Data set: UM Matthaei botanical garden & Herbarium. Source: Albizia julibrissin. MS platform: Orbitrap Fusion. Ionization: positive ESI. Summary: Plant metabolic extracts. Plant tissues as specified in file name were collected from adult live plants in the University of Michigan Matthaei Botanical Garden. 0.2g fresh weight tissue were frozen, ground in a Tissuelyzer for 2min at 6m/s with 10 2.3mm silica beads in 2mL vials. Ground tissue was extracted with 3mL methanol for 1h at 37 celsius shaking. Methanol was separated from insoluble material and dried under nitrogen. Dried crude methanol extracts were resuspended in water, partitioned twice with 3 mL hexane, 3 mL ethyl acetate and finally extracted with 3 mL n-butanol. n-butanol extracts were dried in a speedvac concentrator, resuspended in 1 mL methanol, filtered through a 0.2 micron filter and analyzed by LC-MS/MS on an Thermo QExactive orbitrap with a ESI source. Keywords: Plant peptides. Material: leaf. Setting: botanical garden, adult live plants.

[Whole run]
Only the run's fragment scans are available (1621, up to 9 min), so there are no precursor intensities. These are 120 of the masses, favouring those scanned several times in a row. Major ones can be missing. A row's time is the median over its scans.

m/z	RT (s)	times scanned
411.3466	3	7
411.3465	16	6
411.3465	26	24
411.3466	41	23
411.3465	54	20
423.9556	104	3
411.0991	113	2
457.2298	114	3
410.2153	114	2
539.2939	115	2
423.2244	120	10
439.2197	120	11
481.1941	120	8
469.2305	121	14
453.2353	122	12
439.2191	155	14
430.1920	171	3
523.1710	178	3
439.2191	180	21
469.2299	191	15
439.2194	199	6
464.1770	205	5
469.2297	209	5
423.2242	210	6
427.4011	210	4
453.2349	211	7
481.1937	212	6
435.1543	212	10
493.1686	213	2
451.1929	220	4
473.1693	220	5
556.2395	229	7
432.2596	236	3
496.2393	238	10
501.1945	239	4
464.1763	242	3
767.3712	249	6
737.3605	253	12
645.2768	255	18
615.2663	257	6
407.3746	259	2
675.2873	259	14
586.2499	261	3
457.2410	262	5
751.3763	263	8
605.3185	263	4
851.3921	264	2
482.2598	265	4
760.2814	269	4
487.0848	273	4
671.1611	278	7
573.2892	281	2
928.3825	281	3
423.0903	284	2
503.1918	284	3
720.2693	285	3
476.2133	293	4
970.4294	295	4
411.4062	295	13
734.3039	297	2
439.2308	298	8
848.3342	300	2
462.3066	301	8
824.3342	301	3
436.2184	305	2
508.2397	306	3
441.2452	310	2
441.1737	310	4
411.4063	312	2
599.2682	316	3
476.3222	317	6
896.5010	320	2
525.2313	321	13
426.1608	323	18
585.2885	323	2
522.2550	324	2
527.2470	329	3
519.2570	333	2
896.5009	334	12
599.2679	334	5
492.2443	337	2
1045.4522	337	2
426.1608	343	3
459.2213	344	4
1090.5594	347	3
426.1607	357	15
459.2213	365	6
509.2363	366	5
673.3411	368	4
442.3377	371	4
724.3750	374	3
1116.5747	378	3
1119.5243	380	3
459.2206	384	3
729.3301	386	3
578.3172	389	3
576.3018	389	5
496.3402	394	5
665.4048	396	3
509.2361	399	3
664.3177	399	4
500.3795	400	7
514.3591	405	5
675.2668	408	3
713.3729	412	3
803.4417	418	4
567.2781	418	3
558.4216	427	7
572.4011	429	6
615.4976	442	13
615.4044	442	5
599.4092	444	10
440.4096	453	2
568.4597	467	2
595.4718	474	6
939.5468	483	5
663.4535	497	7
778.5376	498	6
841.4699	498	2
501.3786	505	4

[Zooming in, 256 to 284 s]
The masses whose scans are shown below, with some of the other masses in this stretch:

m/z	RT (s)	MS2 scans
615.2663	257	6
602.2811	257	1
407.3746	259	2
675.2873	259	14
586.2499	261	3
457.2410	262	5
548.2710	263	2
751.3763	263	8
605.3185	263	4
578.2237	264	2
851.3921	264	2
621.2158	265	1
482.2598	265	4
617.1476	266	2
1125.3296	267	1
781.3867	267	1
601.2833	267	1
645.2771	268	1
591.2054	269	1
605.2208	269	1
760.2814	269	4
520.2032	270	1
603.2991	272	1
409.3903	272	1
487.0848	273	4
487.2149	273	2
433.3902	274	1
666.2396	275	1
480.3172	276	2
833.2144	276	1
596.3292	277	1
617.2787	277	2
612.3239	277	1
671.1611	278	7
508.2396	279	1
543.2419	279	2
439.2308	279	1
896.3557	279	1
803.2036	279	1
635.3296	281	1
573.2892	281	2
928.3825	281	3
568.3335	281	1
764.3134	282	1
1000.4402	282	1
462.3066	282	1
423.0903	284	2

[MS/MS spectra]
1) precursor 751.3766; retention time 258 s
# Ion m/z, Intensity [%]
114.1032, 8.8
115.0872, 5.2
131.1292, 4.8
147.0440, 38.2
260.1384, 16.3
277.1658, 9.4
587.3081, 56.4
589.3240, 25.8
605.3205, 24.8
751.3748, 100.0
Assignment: Mass differences fit C6H10O4 to 605.3205, C6H10O5 to 589.3240. By mass alone: 131.1292 C5H15N4+, 115.0872 C5H11N2O+.

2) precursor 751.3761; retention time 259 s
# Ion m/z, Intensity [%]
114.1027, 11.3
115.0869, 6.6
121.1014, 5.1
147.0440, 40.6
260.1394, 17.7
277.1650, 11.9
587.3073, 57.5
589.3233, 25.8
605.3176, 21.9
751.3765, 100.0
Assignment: Mass differences fit C6H10O4 to 605.3176, C6H10O5 to 589.3233. By mass alone: 121.1014 C9H13+, 115.0869 C5H11N2O+, 114.1027 C5H12N3+.

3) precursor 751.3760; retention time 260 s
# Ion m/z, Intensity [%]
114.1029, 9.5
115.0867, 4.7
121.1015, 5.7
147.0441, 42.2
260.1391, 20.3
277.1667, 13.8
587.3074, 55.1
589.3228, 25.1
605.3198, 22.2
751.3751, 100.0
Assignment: Mass differences fit C6H10O4 to 605.3198, C6H10O5 to 589.3228. By mass alone: 121.1015 C9H13+, 115.0867 C5H11N2O+, 114.1029 C5H12N3+.

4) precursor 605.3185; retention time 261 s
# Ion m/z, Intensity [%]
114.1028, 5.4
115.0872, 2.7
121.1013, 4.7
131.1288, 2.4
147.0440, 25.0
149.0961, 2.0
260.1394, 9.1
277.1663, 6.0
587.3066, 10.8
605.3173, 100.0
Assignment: By mass alone: 131.1288 C5H15N4+, 121.1013 C9H13+, 115.0872 C5H11N2O+, 114.1028 C5H12N3+. Ranked ion formulas (unconfirmed): C30H45N4O9+ 0.27.

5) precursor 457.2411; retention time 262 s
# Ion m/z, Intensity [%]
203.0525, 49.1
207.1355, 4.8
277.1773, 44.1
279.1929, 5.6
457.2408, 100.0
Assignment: Ion C21H38NaO9+, likely [M+Na]+ of C21H38O9; structure open.
Peak assignments: 203.0525 C6H12NaO6+; 207.1355 C11H20NaO2+; 277.1773 C15H26NaO3+ (C6H12O6 lost); 279.1929 C15H28NaO3+ (C6H10O6 lost); 457.2408 C21H38NaO9+ precursor

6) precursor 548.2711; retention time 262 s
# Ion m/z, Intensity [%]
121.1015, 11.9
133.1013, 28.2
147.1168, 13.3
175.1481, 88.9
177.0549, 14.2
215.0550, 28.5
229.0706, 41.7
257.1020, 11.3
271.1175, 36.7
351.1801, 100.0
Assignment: Ion C25H42NO12+, likely [M+NH4]+ of C25H38O12; structure open.
Peak assignments: 121.1015 C9H13+; 133.1013 C10H13+; 147.1168 C11H15+; 175.1481 C13H19+; 177.0549 C10H9O3+; 215.0550 C9H11O6+; 229.0706 C10H13O6+; 257.1020 C12H17O6+; 271.1175 C13H19O6+; 351.1801 C19H27O6+ (C6H15NO6 lost)

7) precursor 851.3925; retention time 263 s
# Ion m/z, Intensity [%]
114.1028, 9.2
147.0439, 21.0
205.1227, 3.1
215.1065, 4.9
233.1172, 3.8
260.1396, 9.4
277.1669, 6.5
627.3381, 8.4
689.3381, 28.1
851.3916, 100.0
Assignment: By mass alone: 114.1028 C5H12N3+.

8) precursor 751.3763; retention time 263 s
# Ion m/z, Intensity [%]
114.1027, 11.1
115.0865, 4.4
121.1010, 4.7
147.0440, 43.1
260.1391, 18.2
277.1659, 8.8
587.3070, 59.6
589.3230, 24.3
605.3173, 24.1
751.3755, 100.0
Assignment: Mass differences fit C6H10O4 to 605.3173, C6H10O5 to 589.3230. By mass alone: 121.1010 C9H13+, 115.0865 C5H11N2O+, 114.1027 C5H12N3+.

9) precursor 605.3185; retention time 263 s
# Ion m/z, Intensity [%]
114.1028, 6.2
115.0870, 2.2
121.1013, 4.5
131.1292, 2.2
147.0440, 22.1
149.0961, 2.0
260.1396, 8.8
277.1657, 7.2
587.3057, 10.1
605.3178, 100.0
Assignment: By mass alone: 131.1292 C5H15N4+, 121.1013 C9H13+, 115.0870 C5H11N2O+, 114.1028 C5H12N3+.

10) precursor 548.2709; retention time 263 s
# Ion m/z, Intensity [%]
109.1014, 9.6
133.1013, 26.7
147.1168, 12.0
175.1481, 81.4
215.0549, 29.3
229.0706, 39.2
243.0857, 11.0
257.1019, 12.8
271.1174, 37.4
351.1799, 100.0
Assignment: Ion C25H42NO12+, likely [M+NH4]+ of C25H38O12; structure open.
Peak assignments: 109.1014 C8H13+; 133.1013 C10H13+; 147.1168 C11H15+; 175.1481 C13H19+; 215.0549 C9H11O6+; 229.0706 C10H13O6+; 243.0857 C11H15O6+; 257.1019 C12H17O6+; 271.1174 C13H19O6+; 351.1799 C19H27O6+ (C6H15NO6 lost)

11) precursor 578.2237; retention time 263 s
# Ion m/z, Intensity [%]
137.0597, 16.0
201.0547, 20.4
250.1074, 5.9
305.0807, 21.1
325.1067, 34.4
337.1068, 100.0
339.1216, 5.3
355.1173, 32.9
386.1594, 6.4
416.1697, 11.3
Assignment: Ion C28H36NO12+, likely [M+H]+ of C28H35NO12; structure open. Class: 2-arylbenzofuran flavonoids.
Peak assignments: 137.0597 C8H9O2+; 201.0547 C12H9O3+; 250.1074 C13H16NO4+; 305.0807 C19H13O4+; 325.1067 C19H17O5+; 337.1068 C20H17O5+; 355.1173 C20H19O6+; 386.1594 C21H24NO6+ (C7H12O6 lost); 416.1697 C22H26NO7+ (C6H10O5 lost)

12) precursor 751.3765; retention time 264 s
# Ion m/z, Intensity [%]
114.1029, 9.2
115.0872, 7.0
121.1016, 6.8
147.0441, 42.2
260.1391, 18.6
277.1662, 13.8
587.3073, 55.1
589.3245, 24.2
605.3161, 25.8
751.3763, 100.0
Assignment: Mass differences fit C6H10O5 to 589.3245. By mass alone: 121.1016 C9H13+, 115.0872 C5H11N2O+.

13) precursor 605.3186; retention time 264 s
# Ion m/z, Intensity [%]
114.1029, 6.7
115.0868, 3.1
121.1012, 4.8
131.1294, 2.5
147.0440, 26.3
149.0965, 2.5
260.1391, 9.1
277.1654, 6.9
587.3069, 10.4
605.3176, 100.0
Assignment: By mass alone: 149.0965 C10H13O+, 131.1294 C5H15N4+, 121.1012 C9H13+, 115.0868 C5H11N2O+, 114.1029 C5H12N3+. Ranked ion formulas (unconfirmed): C30H45N4O9+ 0.22.

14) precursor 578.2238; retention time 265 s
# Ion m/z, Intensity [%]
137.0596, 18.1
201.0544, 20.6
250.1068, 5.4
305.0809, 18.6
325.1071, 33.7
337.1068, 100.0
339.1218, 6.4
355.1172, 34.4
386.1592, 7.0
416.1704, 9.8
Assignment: Composition C28H36NO12+; not identified further. Class: 2-arylbenzofuran flavonoids.
Peak assignments: 137.0596 C8H9O2+; 201.0544 C12H9O3+; 250.1068 C13H16NO4+; 305.0809 C19H13O4+; 325.1071 C19H17O5+; 337.1068 C20H17O5+; 339.1218 C20H19O5+; 355.1172 C20H19O6+; 386.1592 C21H24NO6+ (C7H12O6 lost); 416.1704 C22H26NO7+ (C6H10O5 lost)

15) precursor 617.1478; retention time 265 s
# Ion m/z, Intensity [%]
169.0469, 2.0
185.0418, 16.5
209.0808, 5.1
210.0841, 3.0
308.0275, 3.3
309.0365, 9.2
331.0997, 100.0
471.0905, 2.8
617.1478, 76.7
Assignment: [M+Na]+ of C27H30O15; probably kaempferol-3-O-rutinoside, CC1OC(OCC2OC(Oc3c(-c4ccc(O)cc4)oc4cc(O)cc(O)c4c3=O)C(O)C(O)C2O)C(O)C(O)C1O or a near isomer.
Peak assignments: 185.0418 C6H10NaO5+; 209.0808 C11H13O4+; 309.0365 C15H10NaO6+; 331.0997 C12H20NaO9+; 617.1478 C27H30NaO15+ precursor

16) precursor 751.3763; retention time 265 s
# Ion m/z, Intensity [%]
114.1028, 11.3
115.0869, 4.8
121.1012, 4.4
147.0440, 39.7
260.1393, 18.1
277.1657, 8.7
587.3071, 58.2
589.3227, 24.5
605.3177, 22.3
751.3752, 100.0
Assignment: Mass differences fit C6H10O4 to 605.3177, C6H10O5 to 589.3227. By mass alone: 121.1012 C9H13+, 115.0869 C5H11N2O+, 114.1028 C5H12N3+.

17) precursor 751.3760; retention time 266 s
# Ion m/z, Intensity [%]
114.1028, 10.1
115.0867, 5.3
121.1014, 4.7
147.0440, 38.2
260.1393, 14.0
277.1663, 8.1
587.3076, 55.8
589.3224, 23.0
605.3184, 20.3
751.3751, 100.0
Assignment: Mass differences fit C6H10O4 to 605.3184, C6H10O5 to 589.3224. By mass alone: 121.1014 C9H13+, 115.0867 C5H11N2O+, 114.1028 C5H12N3+.

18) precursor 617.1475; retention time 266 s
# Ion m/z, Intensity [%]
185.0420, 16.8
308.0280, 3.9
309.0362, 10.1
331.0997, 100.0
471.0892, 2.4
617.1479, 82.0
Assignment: [M+Na]+ of C27H30O15; probably kaempferol-3-O-rutinoside, CC1OC(OCC2OC(Oc3c(-c4ccc(O)cc4)oc4cc(O)cc(O)c4c3=O)C(O)C(O)C2O)C(O)C(O)C1O or a near isomer.
Peak assignments: 185.0420 C6H10NaO5+; 309.0362 C15H10NaO6+; 331.0997 C12H20NaO9+; 617.1479 C27H30NaO15+ precursor

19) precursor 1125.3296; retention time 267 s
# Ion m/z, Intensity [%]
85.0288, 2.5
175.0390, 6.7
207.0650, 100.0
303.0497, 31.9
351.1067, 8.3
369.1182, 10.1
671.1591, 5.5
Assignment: Ion C50H61O29+, likely [M+H]+ of C50H60O29; structure open.
Peak assignments: 175.0390 C10H7O3+; 207.0650 C11H11O4+; 303.0497 C15H11O7+; 351.1067 C17H19O8+; 369.1182 C17H21O9+; 671.1591 C32H31O16+

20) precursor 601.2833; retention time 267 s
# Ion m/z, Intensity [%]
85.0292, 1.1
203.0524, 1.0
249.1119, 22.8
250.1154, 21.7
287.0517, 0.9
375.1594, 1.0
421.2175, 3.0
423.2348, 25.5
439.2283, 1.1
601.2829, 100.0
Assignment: Best ion formula, uncertain: C27H46NaO13+.
Peak assignments: 85.0292 C4H5O2+; 203.0524 C6H12NaO6+; 249.1119 C14H17O4+; 423.2348 C21H36NaO7+ (C6H10O6 lost); 601.2829 C27H46NaO13+ precursor

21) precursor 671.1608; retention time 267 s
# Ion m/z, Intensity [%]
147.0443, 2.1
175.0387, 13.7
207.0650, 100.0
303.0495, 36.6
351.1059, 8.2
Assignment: [M+H]+ of C32H30O16; a weak lead is COc1cc(C=CC(=O)OCC2OC(Oc3c(-c4ccc(O)c(O)c4)oc4cc(O)cc(O)c4c3=O)C(O)C(O)C2O)cc(OC)c1O or something close to it.
Possible structures for C32H30O16 [M+H]+ (probability): COc1cc(C=CC(=O)OCC2OC(Oc3c(-c4ccc(O)c(O)c4)oc4cc(O)cc(O)c4c3=O)C(O)C(O)C2O)cc(OC)c1O, p=0.28; COc1cc(C=CC(=O)OCC2OC(Oc3cc(O)c4c(=O)c(O)c(-c5ccc(O)c(O)c5)oc4c3)C(O)C(O)C2O)cc(OC)c1O (in silico), p=0.07; COc1cc(C=CC(=O)OCC2OC(Oc3cc4oc(-c5ccc(O)c(O)c5)cc(=O)c4c(O)c3O)C(O)C(O)C2O)cc(OC)c1O (in silico), p=0.04; something else, p=0.61
Peak assignments: 175.0387 C10H7O3+; 207.0650 C11H11O4+; 303.0495 C15H11O7+

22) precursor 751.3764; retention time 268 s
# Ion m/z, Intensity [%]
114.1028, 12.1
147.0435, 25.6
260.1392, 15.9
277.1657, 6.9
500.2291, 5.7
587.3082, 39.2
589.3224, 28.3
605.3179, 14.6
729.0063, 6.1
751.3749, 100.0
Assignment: Mass differences fit C6H10O4 to 605.3179, C6H10O5 to 589.3224. By mass alone: 114.1028 C5H12N3+.

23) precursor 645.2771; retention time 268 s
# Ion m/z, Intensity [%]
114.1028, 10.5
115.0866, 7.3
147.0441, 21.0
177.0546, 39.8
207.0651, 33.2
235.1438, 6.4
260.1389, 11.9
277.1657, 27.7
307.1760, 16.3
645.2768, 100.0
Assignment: Ion C31H41N4O11+, likely [M+H]+ of C31H40N4O11; structure open. Class: Cinnamic acids and derivatives.
Possible structures for C31H40N4O11 [M+H]+ (probability): COc1cc(C=CC(=O)OCC2OC(Oc3ccc(C=CC(=O)NCCCCNC(=N)N)cc3)C(O)C(O)C2O)cc(OC)c1O (in silico), p=0.16; something else, p=0.84
Peak assignments: 114.1028 C5H12N3+; 115.0866 C5H11N2O+; 147.0441 C9H7O2+; 177.0546 C10H9O3+; 207.0651 C11H11O4+; 235.1438 C13H19N2O2+; 260.1389 C14H18N3O2+; 645.2768 C31H41N4O11+ precursor

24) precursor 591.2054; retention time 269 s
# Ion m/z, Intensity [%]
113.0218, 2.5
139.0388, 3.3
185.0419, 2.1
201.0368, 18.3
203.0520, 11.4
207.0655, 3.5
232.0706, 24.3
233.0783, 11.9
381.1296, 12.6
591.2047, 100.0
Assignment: Ion C27H36NaO13+, likely [M+Na]+ of C27H36O13; structure open.
Possible structures for C27H36O13 [M+Na]+ (probability): Guaiacylglycerol beta-sinapyl ether 7-O-glucoside, COc1cc(C(OC2OC(CO)C(O)C(O)C2O)C(CO)Oc2c(OC)cc(C=CCO)cc2OC)ccc1O, p=0.46; COc1cc(C=CCO)ccc1OC(CO)C(OC1OC(CO)C(O)C(O)C1O)c1cc(OC)c(O)c(OC)c1, p=0.13; Citrusin B, COc1cc(C(O)C(CO)Oc2c(OC)cc(C=CCO)cc2OC)ccc1OC1OC(CO)C(O)C(O)C1O, p=0.06; something else, p=0.35
Peak assignments: 113.0218 C3H6NaO3+; 139.0388 C7H7O3+; 185.0419 C6H10NaO5+; 201.0368 C6H10NaO6+; 207.0655 C11H11O4+; 232.0706 C11H13NaO4+•; 233.0783 C11H14NaO4+; 591.2047 C27H36NaO13+ precursor

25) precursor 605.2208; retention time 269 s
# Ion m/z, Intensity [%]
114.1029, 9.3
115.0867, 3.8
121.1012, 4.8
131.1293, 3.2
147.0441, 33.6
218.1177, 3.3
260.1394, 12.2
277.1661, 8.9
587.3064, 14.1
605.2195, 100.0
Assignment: Composition C28H38NaO13+; not identified further. A better scan would help confirm this.
Possible structures for C28H38O13 [M+Na]+ (probability): COC(=O)C1=CCCC2C3(C)CC(C4=CC(OC)OC4=O)OC(=O)C3CC(OC3OC(CO)C(O)C(O)C3O)C12C, p=0.16; something else, p=0.84
Peak assignments: 121.1012 C9H13+; 147.0441 C9H7O2+; 260.1394 C14H21NaO3+•; 277.1661 C13H25O6+; 605.2195 C28H38NaO13+ precursor

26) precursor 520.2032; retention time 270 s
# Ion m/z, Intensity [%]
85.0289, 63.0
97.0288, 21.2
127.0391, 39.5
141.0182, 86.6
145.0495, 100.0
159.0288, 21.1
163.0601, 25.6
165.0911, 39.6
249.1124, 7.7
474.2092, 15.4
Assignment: Ion C22H34NO13+, likely [M+NH4]+ of C22H30O13; structure open.
Peak assignments: 85.0289 C4H5O2+; 97.0288 C5H5O2+; 127.0391 C6H7O3+; 141.0182 C6H5O4+; 145.0495 C6H9O4+; 159.0288 C6H7O5+; 163.0601 C6H11O5+; 165.0911 C10H13O2+; 249.1124 C14H17O4+

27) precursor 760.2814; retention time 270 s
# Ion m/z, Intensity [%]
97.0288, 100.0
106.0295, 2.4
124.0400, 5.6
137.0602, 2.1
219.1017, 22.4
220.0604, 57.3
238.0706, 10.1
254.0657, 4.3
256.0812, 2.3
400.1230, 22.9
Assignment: By mass alone: 124.0400 C6H6NO2+, 97.0288 C5H5O2+.

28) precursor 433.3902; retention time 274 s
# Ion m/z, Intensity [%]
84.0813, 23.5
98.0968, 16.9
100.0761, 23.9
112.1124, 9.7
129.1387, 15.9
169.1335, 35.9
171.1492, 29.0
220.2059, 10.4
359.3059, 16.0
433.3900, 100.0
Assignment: Best ion formula, uncertain: C26H49N4O+.
Peak assignments: 84.0813 C5H10N+; 98.0968 C6H12N+; 100.0761 C5H10NO+; 112.1124 C7H14N+; 129.1387 C7H17N2+; 169.1335 C9H17N2O+; 171.1492 C9H19N2O+; 220.2059 C15H26N+; 359.3059 C23H39N2O+ (C3H10N2 lost); 433.3900 C26H49N4O+ precursor

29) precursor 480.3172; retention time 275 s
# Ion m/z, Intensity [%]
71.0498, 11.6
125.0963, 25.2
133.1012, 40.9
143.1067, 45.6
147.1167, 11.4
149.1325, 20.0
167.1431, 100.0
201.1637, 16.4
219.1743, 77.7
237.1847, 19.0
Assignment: Ion C23H46NO9+, likely [M+NH4]+ of C23H42O9; structure open.
Peak assignments: 71.0498 C4H7O+; 125.0963 C8H13O+; 133.1012 C10H13+; 143.1067 C8H15O2+; 147.1167 C11H15+; 149.1325 C11H17+; 167.1431 C11H19O+; 201.1637 C15H21+; 219.1743 C15H23O+; 237.1847 C15H25O2+

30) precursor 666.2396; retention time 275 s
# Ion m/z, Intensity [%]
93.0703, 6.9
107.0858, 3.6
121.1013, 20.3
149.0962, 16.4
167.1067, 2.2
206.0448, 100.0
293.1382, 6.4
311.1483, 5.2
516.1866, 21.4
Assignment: Ranked ion formulas (unconfirmed): C31H40NO15+ 0.86. Top candidate: [M+NH4]+ of C31H36O15. Under C31H40NO15+: fragments: 516.1866 C26H30NO10+, 311.1483 C16H23O6+, 293.1382 C16H21O5+, 206.0448 C10H8NO4+, 149.0962 C10H13O+, 121.1013 C9H13+, 93.0703 C7H9+.

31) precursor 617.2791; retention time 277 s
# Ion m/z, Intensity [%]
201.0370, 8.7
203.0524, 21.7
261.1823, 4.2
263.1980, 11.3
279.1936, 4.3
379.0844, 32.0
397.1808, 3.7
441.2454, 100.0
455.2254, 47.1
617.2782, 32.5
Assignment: Ion C27H46NaO14+, likely [M+Na]+ of C27H46O14; structure open.
Peak assignments: 201.0370 C6H10NaO6+; 203.0524 C6H12NaO6+; 261.1823 C15H26NaO2+; 263.1980 C15H28NaO2+; 279.1936 C15H28NaO3+; 379.0844 C12H20NaO12+; 441.2454 C21H38NaO8+ (C6H8O6 lost); 455.2254 C21H36NaO9+ (C6H10O5 lost); 617.2782 C27H46NaO14+ precursor

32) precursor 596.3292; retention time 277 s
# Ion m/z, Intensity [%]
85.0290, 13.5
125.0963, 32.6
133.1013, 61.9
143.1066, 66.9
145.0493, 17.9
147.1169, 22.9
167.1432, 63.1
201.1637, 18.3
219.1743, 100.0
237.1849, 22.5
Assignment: Ion C27H50NO13+, likely [M+NH4]+ of C27H46O13; structure open.
Peak assignments: 85.0290 C4H5O2+; 125.0963 C8H13O+; 133.1013 C10H13+; 143.1066 C8H15O2+; 145.0493 C6H9O4+; 147.1169 C11H15+; 167.1432 C11H19O+; 201.1637 C15H21+; 219.1743 C15H23O+; 237.1849 C15H25O2+

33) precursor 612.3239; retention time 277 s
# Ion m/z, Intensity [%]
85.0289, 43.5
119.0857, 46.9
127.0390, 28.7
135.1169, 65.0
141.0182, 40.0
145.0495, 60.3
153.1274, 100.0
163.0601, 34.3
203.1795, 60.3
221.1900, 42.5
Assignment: Appears at about the same time as scan 31, and the two masses fit one molecule, C27H46O14, as [M+Na]+ there and [M+NH4]+ here. That would make the ion C27H50NO14+.
Peak assignments: 85.0289 C4H5O2+; 119.0857 C9H11+; 127.0390 C6H7O3+; 135.1169 C10H15+; 141.0182 C6H5O4+; 145.0495 C6H9O4+; 153.1274 C10H17O+; 163.0601 C6H11O5+; 203.1795 C15H23+; 221.1900 C15H25O+

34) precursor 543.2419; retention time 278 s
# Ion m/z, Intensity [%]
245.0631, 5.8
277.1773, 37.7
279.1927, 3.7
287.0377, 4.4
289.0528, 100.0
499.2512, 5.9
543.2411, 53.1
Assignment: Ion C24H40NaO12+, likely [M+Na]+ of C24H40O12; structure open.
Peak assignments: 245.0631 C8H14NaO7+; 277.1773 C15H26NaO3+; 287.0377 C9H12NaO9+; 289.0528 C9H14NaO9+; 499.2512 C23H40NaO10+ (CO2 lost); 543.2411 C24H40NaO12+ precursor

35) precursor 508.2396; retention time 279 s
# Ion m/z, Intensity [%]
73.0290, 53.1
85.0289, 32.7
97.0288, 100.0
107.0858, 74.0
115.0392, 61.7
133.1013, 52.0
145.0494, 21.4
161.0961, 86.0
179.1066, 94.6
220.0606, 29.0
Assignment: Best ion formula, uncertain: C22H38NO12+.
Peak assignments: 73.0290 C3H5O2+; 85.0289 C4H5O2+; 97.0288 C5H5O2+; 107.0858 C8H11+; 115.0392 C5H7O3+; 133.1013 C10H13+; 145.0494 C6H9O4+; 161.0961 C11H13O+; 179.1066 C11H15O2+; 220.0606 C11H10NO4+

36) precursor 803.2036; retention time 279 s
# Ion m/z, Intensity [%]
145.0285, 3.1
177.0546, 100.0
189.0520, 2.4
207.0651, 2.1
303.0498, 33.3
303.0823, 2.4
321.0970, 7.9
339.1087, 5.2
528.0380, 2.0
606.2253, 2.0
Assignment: Composition C37H39O20+; not identified further.
Peak assignments: 177.0546 C10H9O3+; 303.0498 C15H11O7+; 321.0970 C16H17O7+; 339.1087 C16H19O8+

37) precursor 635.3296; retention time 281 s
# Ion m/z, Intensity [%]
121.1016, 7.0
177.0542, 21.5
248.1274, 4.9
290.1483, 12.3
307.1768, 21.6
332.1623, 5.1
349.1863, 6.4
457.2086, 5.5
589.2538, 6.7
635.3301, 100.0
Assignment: By mass alone: 121.1016 C9H13+.

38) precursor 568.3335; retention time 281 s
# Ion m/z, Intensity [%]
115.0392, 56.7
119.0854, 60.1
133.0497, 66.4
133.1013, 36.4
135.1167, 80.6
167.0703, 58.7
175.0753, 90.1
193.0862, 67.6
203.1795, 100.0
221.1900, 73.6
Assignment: Ion C26H50NO12+, likely [M+NH4]+ of C26H46O12; structure open.
Peak assignments: 115.0392 C5H7O3+; 119.0854 C9H11+; 133.0497 C5H9O4+; 133.1013 C10H13+; 135.1167 C10H15+; 167.0703 C9H11O3+; 175.0753 C11H11O2+; 193.0862 C11H13O3+; 203.1795 C15H23+; 221.1900 C15H25O+

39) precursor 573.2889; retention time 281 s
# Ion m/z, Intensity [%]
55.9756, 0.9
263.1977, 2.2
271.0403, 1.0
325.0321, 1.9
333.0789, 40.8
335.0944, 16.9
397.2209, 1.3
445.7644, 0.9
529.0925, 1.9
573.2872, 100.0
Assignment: Comes out with scan 38, and together they fit one molecule, C26H46O12, as [M+NH4]+ there and [M+Na]+ here. That would make the ion C26H46NaO12+.
Peak assignments: 263.1977 C15H28NaO2+; 333.0789 C11H18NaO10+; 335.0944 C11H20NaO10+; 573.2872 C26H46NaO12+ precursor

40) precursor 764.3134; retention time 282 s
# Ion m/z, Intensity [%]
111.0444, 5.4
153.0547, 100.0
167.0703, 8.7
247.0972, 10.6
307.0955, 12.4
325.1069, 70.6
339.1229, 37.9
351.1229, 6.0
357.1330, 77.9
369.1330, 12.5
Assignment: Ion C37H50NO16+, likely [M+NH4]+ of C37H46O16; structure open. Class: 2-arylbenzofuran flavonoids.
Possible structures for C37H46O16 [M+NH4]+ (probability): COc1cc(C(O)C(CO)Oc2c(OC)cc(C3Oc4c(OC)cc(C=CCO)cc4C3COC3OC(CO)C(O)C(O)C3O)cc2OC)ccc1O, p=0.12; COc1cc(C(O)C(CO)Oc2c(OC)cc(C3Oc4c(OC)cc(C=CCO)cc4C3CO)cc2OC)ccc1OC1OC(CO)C(O)C(O)C1O (in silico), p=0.03; something else, p=0.85
Peak assignments: 111.0444 C6H7O2+; 153.0547 C8H9O3+; 167.0703 C9H11O3+; 247.0972 C14H15O4+; 325.1069 C19H17O5+; 339.1229 C20H19O5+; 351.1229 C21H19O5+; 357.1330 C20H21O6+; 369.1330 C21H21O6+

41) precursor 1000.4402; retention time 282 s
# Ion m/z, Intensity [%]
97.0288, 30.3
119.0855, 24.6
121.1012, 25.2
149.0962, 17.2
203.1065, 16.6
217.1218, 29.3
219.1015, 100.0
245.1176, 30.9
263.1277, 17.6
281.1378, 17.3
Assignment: By mass alone: 121.1012 C9H13+, 119.0855 C9H11+, 97.0288 C5H5O2+.

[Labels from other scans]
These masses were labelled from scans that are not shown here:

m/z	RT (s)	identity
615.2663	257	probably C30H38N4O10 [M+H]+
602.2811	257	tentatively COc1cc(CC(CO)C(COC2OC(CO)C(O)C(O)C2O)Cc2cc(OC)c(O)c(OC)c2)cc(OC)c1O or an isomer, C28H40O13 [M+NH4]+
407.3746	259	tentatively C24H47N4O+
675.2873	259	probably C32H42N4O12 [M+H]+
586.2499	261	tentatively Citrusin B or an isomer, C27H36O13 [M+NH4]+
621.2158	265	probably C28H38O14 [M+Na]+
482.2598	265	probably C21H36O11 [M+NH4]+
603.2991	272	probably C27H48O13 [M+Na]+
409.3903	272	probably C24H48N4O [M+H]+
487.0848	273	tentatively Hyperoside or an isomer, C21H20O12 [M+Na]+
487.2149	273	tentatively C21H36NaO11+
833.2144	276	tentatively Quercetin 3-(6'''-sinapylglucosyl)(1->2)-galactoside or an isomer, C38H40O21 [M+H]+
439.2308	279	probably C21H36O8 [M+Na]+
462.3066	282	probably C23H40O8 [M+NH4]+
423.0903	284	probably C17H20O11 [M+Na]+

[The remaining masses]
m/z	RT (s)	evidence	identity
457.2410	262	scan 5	probably C21H38O9 [M+Na]+
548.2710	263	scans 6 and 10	probably C25H38O12 [M+NH4]+
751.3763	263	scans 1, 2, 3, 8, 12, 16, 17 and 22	no label
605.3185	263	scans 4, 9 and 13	no label
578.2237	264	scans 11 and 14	probably C28H35NO12 [M+H]+
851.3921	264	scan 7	no label
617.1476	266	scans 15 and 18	likely kaempferol-3-O-rutinoside or an isomer, C27H30O15 [M+Na]+
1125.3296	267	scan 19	probably C50H60O29 [M+H]+
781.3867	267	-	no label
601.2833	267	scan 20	tentatively C27H46NaO13+
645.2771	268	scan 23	probably C31H40N4O11 [M+H]+
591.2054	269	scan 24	probably C27H36O13 [M+Na]+
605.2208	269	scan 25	probably C28H38NaO13+
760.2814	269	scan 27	no label
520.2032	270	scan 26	probably C22H30O13 [M+NH4]+
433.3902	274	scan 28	tentatively C26H49N4O+
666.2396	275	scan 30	no label
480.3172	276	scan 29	probably C23H42O9 [M+NH4]+
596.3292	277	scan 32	probably C27H46O13 [M+NH4]+
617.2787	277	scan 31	probably C27H46O14 [M+Na]+
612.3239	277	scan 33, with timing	probably [M+NH4]+ of the molecule that gives 617.2787 (C27H46O14)
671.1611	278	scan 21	tentatively COc1cc(C=CC(=O)OCC2OC(Oc3c(-c4ccc(O)c(O)c4)oc4cc(O)cc(O)c4c3=O)C(O)C(O)C2O)cc(OC)c1O or an isomer, C32H30O16 [M+H]+
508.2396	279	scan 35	tentatively C22H38NO12+
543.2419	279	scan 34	probably C24H40O12 [M+Na]+
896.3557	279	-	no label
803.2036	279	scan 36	C37H39O20+
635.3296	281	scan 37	no label
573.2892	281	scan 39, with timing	probably [M+Na]+ of the molecule that gives 568.3335 (C26H46O12)
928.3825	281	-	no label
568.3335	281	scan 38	probably C26H46O12 [M+NH4]+
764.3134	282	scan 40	probably C37H46O16 [M+NH4]+
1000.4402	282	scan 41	no label

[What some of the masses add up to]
- At 277 s, 2 masses probably come from one molecule, C27H46O14: 617.2787 [M+Na]+ and 612.3239 [M+NH4]+.
- At 281 s, 2 masses probably come from one molecule, C26H46O12: 568.3335 [M+NH4]+ and 573.2892 [M+Na]+.